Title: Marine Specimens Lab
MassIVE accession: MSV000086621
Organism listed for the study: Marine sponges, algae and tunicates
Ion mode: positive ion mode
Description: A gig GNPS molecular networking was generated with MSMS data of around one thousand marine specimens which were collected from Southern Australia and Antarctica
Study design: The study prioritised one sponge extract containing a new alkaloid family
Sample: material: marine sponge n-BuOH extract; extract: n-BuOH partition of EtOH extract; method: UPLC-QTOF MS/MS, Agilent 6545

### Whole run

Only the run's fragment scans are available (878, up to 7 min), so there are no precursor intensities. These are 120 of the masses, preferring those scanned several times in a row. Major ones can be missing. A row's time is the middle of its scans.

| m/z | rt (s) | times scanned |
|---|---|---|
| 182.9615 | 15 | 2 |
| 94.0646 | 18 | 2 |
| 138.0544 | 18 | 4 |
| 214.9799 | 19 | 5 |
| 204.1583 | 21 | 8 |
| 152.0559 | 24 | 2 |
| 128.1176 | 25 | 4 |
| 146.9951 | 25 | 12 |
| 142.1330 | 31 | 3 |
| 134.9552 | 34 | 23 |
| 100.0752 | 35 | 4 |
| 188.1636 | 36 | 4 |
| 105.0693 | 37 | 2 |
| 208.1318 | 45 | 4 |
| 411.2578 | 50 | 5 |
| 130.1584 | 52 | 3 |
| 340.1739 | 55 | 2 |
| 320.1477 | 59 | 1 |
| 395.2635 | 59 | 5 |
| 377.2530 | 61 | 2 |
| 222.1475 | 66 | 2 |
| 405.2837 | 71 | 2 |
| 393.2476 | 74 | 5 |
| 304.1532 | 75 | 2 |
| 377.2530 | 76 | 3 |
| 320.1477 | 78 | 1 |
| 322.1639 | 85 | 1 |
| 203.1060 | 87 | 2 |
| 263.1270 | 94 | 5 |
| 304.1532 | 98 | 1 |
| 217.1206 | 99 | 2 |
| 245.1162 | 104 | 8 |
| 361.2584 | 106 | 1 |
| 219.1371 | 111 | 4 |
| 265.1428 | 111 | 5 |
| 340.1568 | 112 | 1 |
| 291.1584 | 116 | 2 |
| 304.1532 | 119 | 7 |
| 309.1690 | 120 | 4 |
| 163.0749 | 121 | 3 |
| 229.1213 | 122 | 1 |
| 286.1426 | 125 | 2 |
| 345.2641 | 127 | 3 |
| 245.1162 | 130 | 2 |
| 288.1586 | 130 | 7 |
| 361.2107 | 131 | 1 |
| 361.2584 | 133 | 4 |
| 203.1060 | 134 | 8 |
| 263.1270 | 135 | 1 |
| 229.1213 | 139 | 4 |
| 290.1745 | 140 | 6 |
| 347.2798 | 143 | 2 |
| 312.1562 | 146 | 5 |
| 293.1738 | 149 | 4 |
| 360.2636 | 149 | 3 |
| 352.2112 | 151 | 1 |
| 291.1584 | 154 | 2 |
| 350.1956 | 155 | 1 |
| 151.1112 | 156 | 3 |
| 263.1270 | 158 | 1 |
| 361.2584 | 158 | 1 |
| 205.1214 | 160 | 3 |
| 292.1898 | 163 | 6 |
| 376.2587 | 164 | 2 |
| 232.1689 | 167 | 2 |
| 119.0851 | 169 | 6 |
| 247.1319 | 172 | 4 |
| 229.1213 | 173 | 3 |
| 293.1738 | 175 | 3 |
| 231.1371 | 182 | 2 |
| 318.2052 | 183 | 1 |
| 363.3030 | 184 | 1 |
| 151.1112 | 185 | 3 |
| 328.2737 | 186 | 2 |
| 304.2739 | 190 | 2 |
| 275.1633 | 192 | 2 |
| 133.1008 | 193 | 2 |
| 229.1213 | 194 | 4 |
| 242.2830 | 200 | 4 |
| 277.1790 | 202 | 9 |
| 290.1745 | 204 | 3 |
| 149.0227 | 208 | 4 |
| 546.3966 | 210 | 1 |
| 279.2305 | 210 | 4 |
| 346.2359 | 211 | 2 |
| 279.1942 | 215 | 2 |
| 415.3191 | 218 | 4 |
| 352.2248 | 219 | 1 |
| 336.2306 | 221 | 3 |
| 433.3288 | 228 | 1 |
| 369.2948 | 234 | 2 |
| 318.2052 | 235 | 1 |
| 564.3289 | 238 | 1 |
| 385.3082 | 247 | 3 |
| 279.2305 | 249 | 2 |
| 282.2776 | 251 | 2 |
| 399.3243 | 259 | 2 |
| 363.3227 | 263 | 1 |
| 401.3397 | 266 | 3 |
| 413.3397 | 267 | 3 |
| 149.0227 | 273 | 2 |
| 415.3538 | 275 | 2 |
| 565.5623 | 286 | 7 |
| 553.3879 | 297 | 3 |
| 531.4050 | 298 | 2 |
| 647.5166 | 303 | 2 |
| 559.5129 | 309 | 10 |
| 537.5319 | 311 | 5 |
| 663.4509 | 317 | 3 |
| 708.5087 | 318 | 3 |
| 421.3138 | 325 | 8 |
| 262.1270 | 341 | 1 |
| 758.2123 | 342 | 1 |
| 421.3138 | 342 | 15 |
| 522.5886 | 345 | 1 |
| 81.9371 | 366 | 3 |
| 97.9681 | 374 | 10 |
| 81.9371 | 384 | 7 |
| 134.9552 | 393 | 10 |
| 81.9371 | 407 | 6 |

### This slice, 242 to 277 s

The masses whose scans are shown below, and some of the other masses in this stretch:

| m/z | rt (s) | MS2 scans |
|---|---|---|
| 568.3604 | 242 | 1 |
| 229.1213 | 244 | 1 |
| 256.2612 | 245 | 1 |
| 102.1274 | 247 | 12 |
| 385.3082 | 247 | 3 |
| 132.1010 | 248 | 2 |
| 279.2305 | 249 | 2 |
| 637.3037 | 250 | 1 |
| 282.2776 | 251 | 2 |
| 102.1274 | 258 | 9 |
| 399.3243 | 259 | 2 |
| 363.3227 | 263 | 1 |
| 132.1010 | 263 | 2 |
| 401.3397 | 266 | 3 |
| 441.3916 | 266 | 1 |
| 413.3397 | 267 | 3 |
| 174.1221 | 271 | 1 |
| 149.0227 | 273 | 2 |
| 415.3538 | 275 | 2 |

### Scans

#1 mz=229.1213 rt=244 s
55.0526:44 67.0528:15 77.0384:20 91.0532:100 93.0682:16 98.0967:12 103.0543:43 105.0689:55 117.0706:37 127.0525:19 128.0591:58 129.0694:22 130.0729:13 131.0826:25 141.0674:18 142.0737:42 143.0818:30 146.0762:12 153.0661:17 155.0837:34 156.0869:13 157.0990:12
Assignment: Best ion formula, uncertain: C15H17O2+. Some main peaks are unassigned, so the spectrum may be mixed.

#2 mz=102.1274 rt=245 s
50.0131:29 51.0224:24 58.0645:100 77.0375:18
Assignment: Ion C6H16N+, likely [M+H]+ of C6H15N; structure open. Confidence 0.95. Class: Organonitrogen compounds.
Candidates for C6H15N [M+H]+, with the chance of each: Triethylamine, CCN(CC)CC: 27%; 1,3-Dimethylbutylamine, CC(C)CC(C)N: 11%; Dipropylamine, CCCNCCC: 11%; N,N-dimethylbutylamine, CCCCN(C)C: 9%; other: 42%
Peak assignments: 58.0645 = C3H8N+ (loss of C3H8)

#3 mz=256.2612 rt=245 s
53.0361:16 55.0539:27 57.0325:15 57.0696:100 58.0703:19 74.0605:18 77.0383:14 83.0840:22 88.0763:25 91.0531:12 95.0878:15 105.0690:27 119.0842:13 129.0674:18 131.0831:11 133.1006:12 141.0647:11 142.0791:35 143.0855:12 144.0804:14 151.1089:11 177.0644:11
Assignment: Composition C16H34NO+; not identified further. This scan alone may not settle the call.

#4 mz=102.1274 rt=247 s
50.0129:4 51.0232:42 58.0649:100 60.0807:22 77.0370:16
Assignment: Ion C6H16N+, likely [M+H]+ of C6H15N; structure open. Confidence 0.91.
Candidates, with the chance of each: Triethylamine, CCN(CC)CC as [M+H]+: 40%; trimethyl(propyl)azanium, CCC[N+](C)(C)C as [M]+: 22%; N,N-dimethylbutylamine, CCCCN(C)C as [M+H]+: 5%; diethyl(dimethyl)azanium, CC[N+](C)(C)CC as [M]+: 4%; other: 29%
Peak assignments: 60.0807 = C3H10N+ (loss of C3H6); 58.0649 = C3H8N+ (loss of C3H8)

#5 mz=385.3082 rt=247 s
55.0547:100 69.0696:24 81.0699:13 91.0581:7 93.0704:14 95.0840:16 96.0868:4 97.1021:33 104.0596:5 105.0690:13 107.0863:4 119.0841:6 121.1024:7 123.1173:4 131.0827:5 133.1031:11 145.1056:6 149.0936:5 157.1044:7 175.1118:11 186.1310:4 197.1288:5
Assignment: Ion C26H41O2+, likely [M+H]+ of C26H40O2; structure open. Confidence 0.86.
Peak assignments: 175.1118 = C12H15O+; 123.1173 = C9H15+; 121.1024 = C9H13+; 119.0841 = C9H11+; 107.0863 = C8H11+; 105.0690 = C8H9+; 97.1021 = C7H13+; 95.0840 = C7H11+; 93.0704 = C7H9+; 81.0699 = C6H9+; 69.0696 = C5H9+; 55.0547 = C4H7+

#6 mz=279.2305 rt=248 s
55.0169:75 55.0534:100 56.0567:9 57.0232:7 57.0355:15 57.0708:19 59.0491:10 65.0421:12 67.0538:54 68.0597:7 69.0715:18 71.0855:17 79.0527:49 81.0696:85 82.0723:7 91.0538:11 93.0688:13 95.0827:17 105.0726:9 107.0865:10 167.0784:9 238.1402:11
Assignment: Composition C18H31O2+; not identified further. Confidence 1.00.
Peak assignments: 107.0865 = C8H11+ (loss of C10H20O2); 93.0688 = C7H9+ (loss of C11H22O2); 91.0538 = C7H7+ (loss of C11H24O2); 81.0696 = C6H9+ (loss of C12H22O2); 79.0527 = C6H7+; 71.0855 = C5H11+; 67.0538 = C5H7+; 59.0491 = C3H7O+; 57.0708 = C4H9+; 55.0534 = C4H7+; 55.0169 = C3H3O+

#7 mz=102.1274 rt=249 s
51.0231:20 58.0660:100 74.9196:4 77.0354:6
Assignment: Ion C6H16N+, likely [M+H]+ of C6H15N; structure open. Confidence 0.92.
Candidates, with the chance of each: Triethylamine, CCN(CC)CC as [M+H]+: 40%; trimethyl(propyl)azanium, CCC[N+](C)(C)C as [M]+: 22%; N,N-dimethylbutylamine, CCCCN(C)C as [M+H]+: 5%; diethyl(dimethyl)azanium, CC[N+](C)(C)CC as [M]+: 4%; other: 29%
Peak assignments: 58.0660 = C3H8N+ (loss of C3H8)

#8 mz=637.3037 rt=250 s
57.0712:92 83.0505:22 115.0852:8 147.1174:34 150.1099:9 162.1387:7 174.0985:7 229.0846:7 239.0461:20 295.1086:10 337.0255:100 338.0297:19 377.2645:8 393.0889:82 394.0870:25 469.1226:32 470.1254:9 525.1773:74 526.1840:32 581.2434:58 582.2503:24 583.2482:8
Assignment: Ion C33H51O8P2+, likely [M+H]+ of C33H50O8P2; structure open. Confidence 0.75.
Candidates for C33H50O8P2 [M+H]+, with the chance of each: CC(C)(C)c1ccc(OP2(=O)OCC3(CO2)COP(=O)(Oc2ccc(C(C)(C)C)cc2C(C)(C)C)OC3)c(C(C)(C)C)c1: 48%; other: 52%
Peak assignments: 581.2434 = C29H43O8P2+ (loss of C4H8); 525.1773 = C25H35O8P2+ (loss of C8H16); 393.0889 = C15H23O8P2+; 147.1174 = C11H15+; 83.0505 = C5H7O+; 57.0712 = C4H9+

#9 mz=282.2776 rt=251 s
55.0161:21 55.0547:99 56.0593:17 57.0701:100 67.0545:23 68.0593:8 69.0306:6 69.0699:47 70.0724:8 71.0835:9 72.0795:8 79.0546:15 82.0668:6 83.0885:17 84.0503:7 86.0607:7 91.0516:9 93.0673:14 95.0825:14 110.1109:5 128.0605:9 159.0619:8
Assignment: Composition C18H36NO+; not identified further. Confidence 1.00.
Peak assignments: 86.0607 = C4H8NO+ (loss of C14H28); 79.0546 = C6H7+; 72.0795 = C4H10N+; 69.0699 = C5H9+; 67.0545 = C5H7+; 57.0701 = C4H9+; 55.0547 = C4H7+

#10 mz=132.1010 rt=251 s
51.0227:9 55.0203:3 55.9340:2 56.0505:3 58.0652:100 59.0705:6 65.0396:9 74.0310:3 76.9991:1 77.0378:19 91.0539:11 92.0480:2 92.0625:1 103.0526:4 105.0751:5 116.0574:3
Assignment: Composition C6H14NO2+; not identified further. This scan alone may not settle the call. Confidence 0.98.
Candidates, with the chance of each: Alanine betaine, CC(C(=O)[O-])[N+](C)(C)C as [M+H]+: 26%; (2-methoxy-2-oxoethyl)-trimethylazanium, COC(=O)C[N+](C)(C)C as [M]+: 5%; Beta-alanine betaine, C[N+](C)(C)CCC(=O)[O-] as [M+H]+: 4%; (3-hydroxy-2-oxopropyl)-trimethylazanium, C[N+](C)(C)CC(=O)CO as [M]+: 3%; other: 62%
Peak assignments: 65.0396 = C5H5+; 58.0652 = C3H8N+ (loss of C3H6O2); 51.0227 = C4H3+

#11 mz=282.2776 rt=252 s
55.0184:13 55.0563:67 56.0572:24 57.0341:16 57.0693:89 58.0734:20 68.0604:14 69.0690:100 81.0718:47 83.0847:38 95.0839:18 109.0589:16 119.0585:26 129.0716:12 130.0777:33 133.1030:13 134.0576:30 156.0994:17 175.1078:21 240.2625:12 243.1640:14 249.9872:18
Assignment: Composition C18H36NO+; not identified further. Some main peaks are unassigned, so the spectrum may be mixed.

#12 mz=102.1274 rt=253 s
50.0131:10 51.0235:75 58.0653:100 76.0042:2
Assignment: [M+H]+ of C6H15N, probably Triethylamine, CCN(CC)CC. Confidence 0.76.
Candidates for C6H15N [M+H]+, with the chance of each: Triethylamine, CCN(CC)CC: 76%; other: 24%
Peak assignments: 58.0653 = C3H8N+ (loss of C3H8)

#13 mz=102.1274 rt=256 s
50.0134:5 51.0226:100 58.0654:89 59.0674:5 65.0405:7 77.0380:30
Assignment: Ion C6H16N+, likely [M+H]+ of C6H15N; structure open.

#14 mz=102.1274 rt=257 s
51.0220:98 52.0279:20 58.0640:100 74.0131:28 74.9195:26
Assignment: Ion C6H16N+, likely [M+H]+ of C6H15N; structure open.

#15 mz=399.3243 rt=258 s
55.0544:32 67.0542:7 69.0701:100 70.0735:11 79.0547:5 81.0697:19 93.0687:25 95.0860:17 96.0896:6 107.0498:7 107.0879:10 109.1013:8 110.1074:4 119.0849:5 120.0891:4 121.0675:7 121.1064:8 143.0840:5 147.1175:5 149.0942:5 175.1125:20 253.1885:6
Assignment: Best ion formula, uncertain: C27H43O2+. Confidence 0.90.
Candidates, with the chance of each: CC(=CCCC(C)C)C1CCC2C3CC(=O)C4CC(=O)CCC4(C)C3CCC12C as [M+H]+: 11%; CC(C)CC=CC(C)C1CCC2C3=CC(O)C4(O)CC(O)CCC4(C)C3CCC21C as [M+H-H2O]+: 5%; CC(C)CC=CC(C)C1CCC2C3CC(=O)C4CC(=O)CCC4(C)C3CCC12C as [M+H]+: 4%; other: 80%
Peak assignments: 175.1125 = C12H15O+; 147.1175 = C11H15+; 143.0840 = C11H11+; 119.0849 = C9H11+; 109.1013 = C8H13+; 107.0498 = C7H7O+; 95.0860 = C7H11+; 93.0687 = C7H9+; 81.0697 = C6H9+; 79.0547 = C6H7+; 69.0701 = C5H9+; 67.0542 = C5H7+; 55.0544 = C4H7+

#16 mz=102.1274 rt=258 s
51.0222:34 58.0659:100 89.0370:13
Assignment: Ion C6H16N+, likely [M+H]+ of C6H15N; structure open. Confidence 0.96. Class: Organonitrogen compounds.
Candidates for C6H15N [M+H]+, with the chance of each: Triethylamine, CCN(CC)CC: 30%; 1,3-Dimethylbutylamine, CC(C)CC(C)N: 12%; Dipropylamine, CCCNCCC: 11%; N,N-dimethylbutylamine, CCCCN(C)C: 7%; other: 40%
Peak assignments: 58.0659 = C3H8N+ (loss of C3H8)

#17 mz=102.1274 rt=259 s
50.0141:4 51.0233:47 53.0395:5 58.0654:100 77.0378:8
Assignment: [M+H]+ of C6H15N, probably Triethylamine, CCN(CC)CC. Confidence 0.76.
Candidates for C6H15N [M+H]+, with the chance of each: Triethylamine, CCN(CC)CC: 76%; other: 24%
Peak assignments: 58.0654 = C3H8N+ (loss of C3H8)

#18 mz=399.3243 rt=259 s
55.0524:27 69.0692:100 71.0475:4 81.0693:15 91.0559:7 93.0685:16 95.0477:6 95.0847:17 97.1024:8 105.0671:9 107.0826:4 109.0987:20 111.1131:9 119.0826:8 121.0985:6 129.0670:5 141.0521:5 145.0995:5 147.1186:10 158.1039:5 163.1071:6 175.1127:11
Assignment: Composition C27H43O2+; not identified further. Confidence 0.99.
Candidates for C27H42O2 [M+H]+, with the chance of each: CC(=CCCC(C)C)C1CCC2C3CC(=O)C4CC(=O)CCC4(C)C3CCC12C: 11%; other: 89%
Peak assignments: 175.1127 = C12H15O+; 145.0995 = C11H13+; 97.1024 = C7H13+; 95.0847 = C7H11+; 95.0477 = C6H7O+; 93.0685 = C7H9+; 81.0693 = C6H9+; 69.0692 = C5H9+

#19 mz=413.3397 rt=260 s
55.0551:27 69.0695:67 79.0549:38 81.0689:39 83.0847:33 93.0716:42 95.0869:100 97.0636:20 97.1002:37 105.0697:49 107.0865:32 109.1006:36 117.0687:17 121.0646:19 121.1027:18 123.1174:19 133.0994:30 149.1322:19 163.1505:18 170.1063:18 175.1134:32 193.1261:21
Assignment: Best ion formula, uncertain: C28H45O2+. Confidence 0.85.
Candidates for C28H44O2 [M+H]+, with the chance of each: 1alpha-hydroxyvitamin D2, C=C1C(=CC=C2CCCC3(C)C2CCC3C(C)C=CC(C)C(C)C)CC(O)CC1O: 46%; other: 54%
Peak assignments: 149.1322 = C11H17+; 123.1174 = C9H15+; 121.0646 = C8H9O+; 117.0687 = C9H9+; 109.1006 = C8H13+; 107.0865 = C8H11+; 105.0697 = C8H9+; 97.1002 = C7H13+; 97.0636 = C6H9O+; 95.0869 = C7H11+; 83.0847 = C6H11+; 81.0689 = C6H9+; 79.0549 = C6H7+; 69.0695 = C5H9+; 55.0551 = C4H7+

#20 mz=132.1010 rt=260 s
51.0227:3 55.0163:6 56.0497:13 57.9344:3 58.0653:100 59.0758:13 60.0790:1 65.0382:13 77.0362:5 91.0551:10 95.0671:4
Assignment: Ion C6H14NO2+, likely [M+H]+ of C6H13NO2; structure open. Confidence 0.72.
Candidates, with the chance of each: Alanine betaine, CC(C(=O)[O-])[N+](C)(C)C as [M+H]+: 32%; (2-methoxy-2-oxoethyl)-trimethylazanium, COC(=O)C[N+](C)(C)C as [M]+: 7%; Beta-alanine betaine, C[N+](C)(C)CCC(=O)[O-] as [M+H]+: 4%; (3-hydroxy-2-oxopropyl)-trimethylazanium, C[N+](C)(C)CC(=O)CO as [M]+: 4%; other: 53%
Peak assignments: 65.0382 = C5H5+; 58.0653 = C3H8N+ (loss of C3H6O2); 56.0497 = C3H6N+ (loss of C3H8O2); 55.0163 = C3H3O+

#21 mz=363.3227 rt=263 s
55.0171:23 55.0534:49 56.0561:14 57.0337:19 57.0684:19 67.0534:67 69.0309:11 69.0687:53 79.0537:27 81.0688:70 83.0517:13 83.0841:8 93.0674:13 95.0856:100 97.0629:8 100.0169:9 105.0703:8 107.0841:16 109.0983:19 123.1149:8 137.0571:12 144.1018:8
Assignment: A weak lead: FA 24:2;O, C24H44O3, [M+H-H2O]+. This scan alone may not settle the call. Confidence 0.78.
Peak assignments: 107.0841 = C8H11+; 105.0703 = C8H9+; 95.0856 = C7H11+; 83.0841 = C6H11+; 81.0688 = C6H9+; 79.0537 = C6H7+; 69.0687 = C5H9+; 67.0534 = C5H7+; 57.0684 = C4H9+; 57.0337 = C3H5O+; 55.0534 = C4H7+; 55.0171 = C3H3O+

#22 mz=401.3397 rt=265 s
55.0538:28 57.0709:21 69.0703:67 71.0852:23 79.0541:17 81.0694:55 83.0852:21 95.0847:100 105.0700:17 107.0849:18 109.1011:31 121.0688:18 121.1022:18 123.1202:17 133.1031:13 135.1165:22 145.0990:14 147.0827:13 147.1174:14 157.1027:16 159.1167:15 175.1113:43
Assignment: Ion C27H45O2+, likely [M+H]+ of C27H44O2; structure open. Confidence 1.00.
Candidates for C27H44O2 [M+H]+, with the chance of each: 7-Oxocholesterol, CC(C)CCCC(C)C1CCC2C3C(=O)C=C4CC(O)CCC4(C)C3CCC12C: 29%; CC(C)CCCC(C)C1CCC2C3CCC45OC4C(=O)CCC5(C)C3CCC12C: 8%; alfacalcidol, C=C1C(=CC=C2CCCC3(C)C2CCC3C(C)CCCC(C)C)CC(O)CC1O: 8%; other: 55%
Peak assignments: 175.1113 = C12H15O+; 159.1167 = C12H15+; 147.1174 = C11H15+; 135.1165 = C10H15+; 121.1022 = C9H13+; 109.1011 = C8H13+; 107.0849 = C8H11+; 105.0700 = C8H9+; 95.0847 = C7H11+; 83.0852 = C6H11+; 81.0694 = C6H9+; 79.0541 = C6H7+; 71.0852 = C5H11+; 69.0703 = C5H9+; 57.0709 = C4H9+; 55.0538 = C4H7+

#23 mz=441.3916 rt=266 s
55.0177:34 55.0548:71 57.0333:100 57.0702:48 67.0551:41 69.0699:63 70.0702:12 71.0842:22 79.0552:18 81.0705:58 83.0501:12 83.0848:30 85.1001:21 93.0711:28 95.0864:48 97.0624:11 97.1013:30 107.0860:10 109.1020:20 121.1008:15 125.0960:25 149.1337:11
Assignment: Likely the lipid MG 24:1 (C27H52O4, [M+H]+). Confidence 0.75.
Peak assignments: 149.1337 = C11H17+; 125.0960 = C8H13O+; 121.1008 = C9H13+; 109.1020 = C8H13+; 107.0860 = C8H11+; 97.1013 = C7H13+; 95.0864 = C7H11+; 93.0711 = C7H9+; 85.1001 = C6H13+; 83.0848 = C6H11+; 83.0501 = C5H7O+; 81.0705 = C6H9+; 79.0552 = C6H7+; 71.0842 = C5H11+; 69.0699 = C5H9+; 67.0551 = C5H7+; 57.0702 = C4H9+; 57.0333 = C3H5O+; 55.0548 = C4H7+; 55.0177 = C3H3O+

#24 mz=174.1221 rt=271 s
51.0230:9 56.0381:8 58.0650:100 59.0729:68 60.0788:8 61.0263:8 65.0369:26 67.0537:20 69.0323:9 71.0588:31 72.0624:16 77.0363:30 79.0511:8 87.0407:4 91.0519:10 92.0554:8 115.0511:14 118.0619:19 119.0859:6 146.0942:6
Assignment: Best ion formula, uncertain: C7H16N3O2+. This scan alone may not settle the call. Confidence 0.72.
Peak assignments: 118.0619 = C3H8N3O2+ (loss of C4H8); 115.0511 = C4H7N2O2+ (loss of C3H9N); 71.0588 = C3H7N2+ (loss of C4H9NO2); 67.0537 = C5H7+ (loss of C2H9N3O2); 58.0650 = C3H8N+ (loss of C4H8N2O2); 51.0230 = C4H3+

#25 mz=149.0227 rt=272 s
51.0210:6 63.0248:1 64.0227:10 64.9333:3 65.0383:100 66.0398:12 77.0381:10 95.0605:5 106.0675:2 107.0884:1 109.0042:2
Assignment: Composition C8H5O3+; not identified further. This scan alone may not settle the call. Confidence 0.98.
Peak assignments: 77.0381 = C6H5+ (loss of C2O3); 65.0383 = C5H5+ (loss of C3O3)

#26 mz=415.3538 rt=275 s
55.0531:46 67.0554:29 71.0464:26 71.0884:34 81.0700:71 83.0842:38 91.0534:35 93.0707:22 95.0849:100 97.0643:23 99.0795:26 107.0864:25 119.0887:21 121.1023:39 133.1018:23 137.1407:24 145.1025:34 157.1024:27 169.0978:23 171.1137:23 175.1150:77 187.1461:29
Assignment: Low-mass fragments fit 133.1018 C10H13+, 121.1023 C9H13+, 107.0864 C8H11+, 93.0707 C7H9+, 83.0842 C6H11+, 81.0700 C6H9+, 67.0554 C5H7+, 55.0531 C4H7+. Formula: undetermined. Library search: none.

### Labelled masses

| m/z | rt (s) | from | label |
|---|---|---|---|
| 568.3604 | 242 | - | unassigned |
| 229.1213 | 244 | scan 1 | tentatively C15H17O2+ (the spectrum may be mixed) |
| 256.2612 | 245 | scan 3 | probably C16H34NO+ |
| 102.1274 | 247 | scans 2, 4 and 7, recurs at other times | probably C6H15N [M+H]+ (perhaps background, or a peak's tail) |
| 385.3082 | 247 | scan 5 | probably C26H40O2 [M+H]+ |
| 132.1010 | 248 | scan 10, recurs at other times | probably C6H14NO2+ (perhaps background, or a peak's tail) |
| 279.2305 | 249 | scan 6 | C18H31O2+ |
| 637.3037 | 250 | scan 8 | probably C33H50O8P2 [M+H]+ |
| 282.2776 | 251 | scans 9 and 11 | C18H36NO+ |
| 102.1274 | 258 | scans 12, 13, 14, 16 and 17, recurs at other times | likely Triethylamine, C6H15N [M+H]+, usually a lab contaminant (perhaps background, or a peak's tail) |
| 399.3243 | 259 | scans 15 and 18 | tentatively C27H43O2+ |
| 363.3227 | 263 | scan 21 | tentatively FA 24:2;O, C24H44O3 [M+H-H2O]+ |
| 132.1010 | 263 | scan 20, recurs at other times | probably C6H13NO2 [M+H]+ (perhaps background, or a peak's tail) |
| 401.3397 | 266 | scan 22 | probably C27H44O2 [M+H]+ |
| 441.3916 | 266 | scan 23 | likely MG 24:1, C27H52O4 [M+H]+ |
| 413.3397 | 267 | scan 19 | tentatively C28H45O2+ |
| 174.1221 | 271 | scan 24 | tentatively C7H16N3O2+ |
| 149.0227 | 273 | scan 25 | probably C8H5O3+ |
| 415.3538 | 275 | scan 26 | unassigned |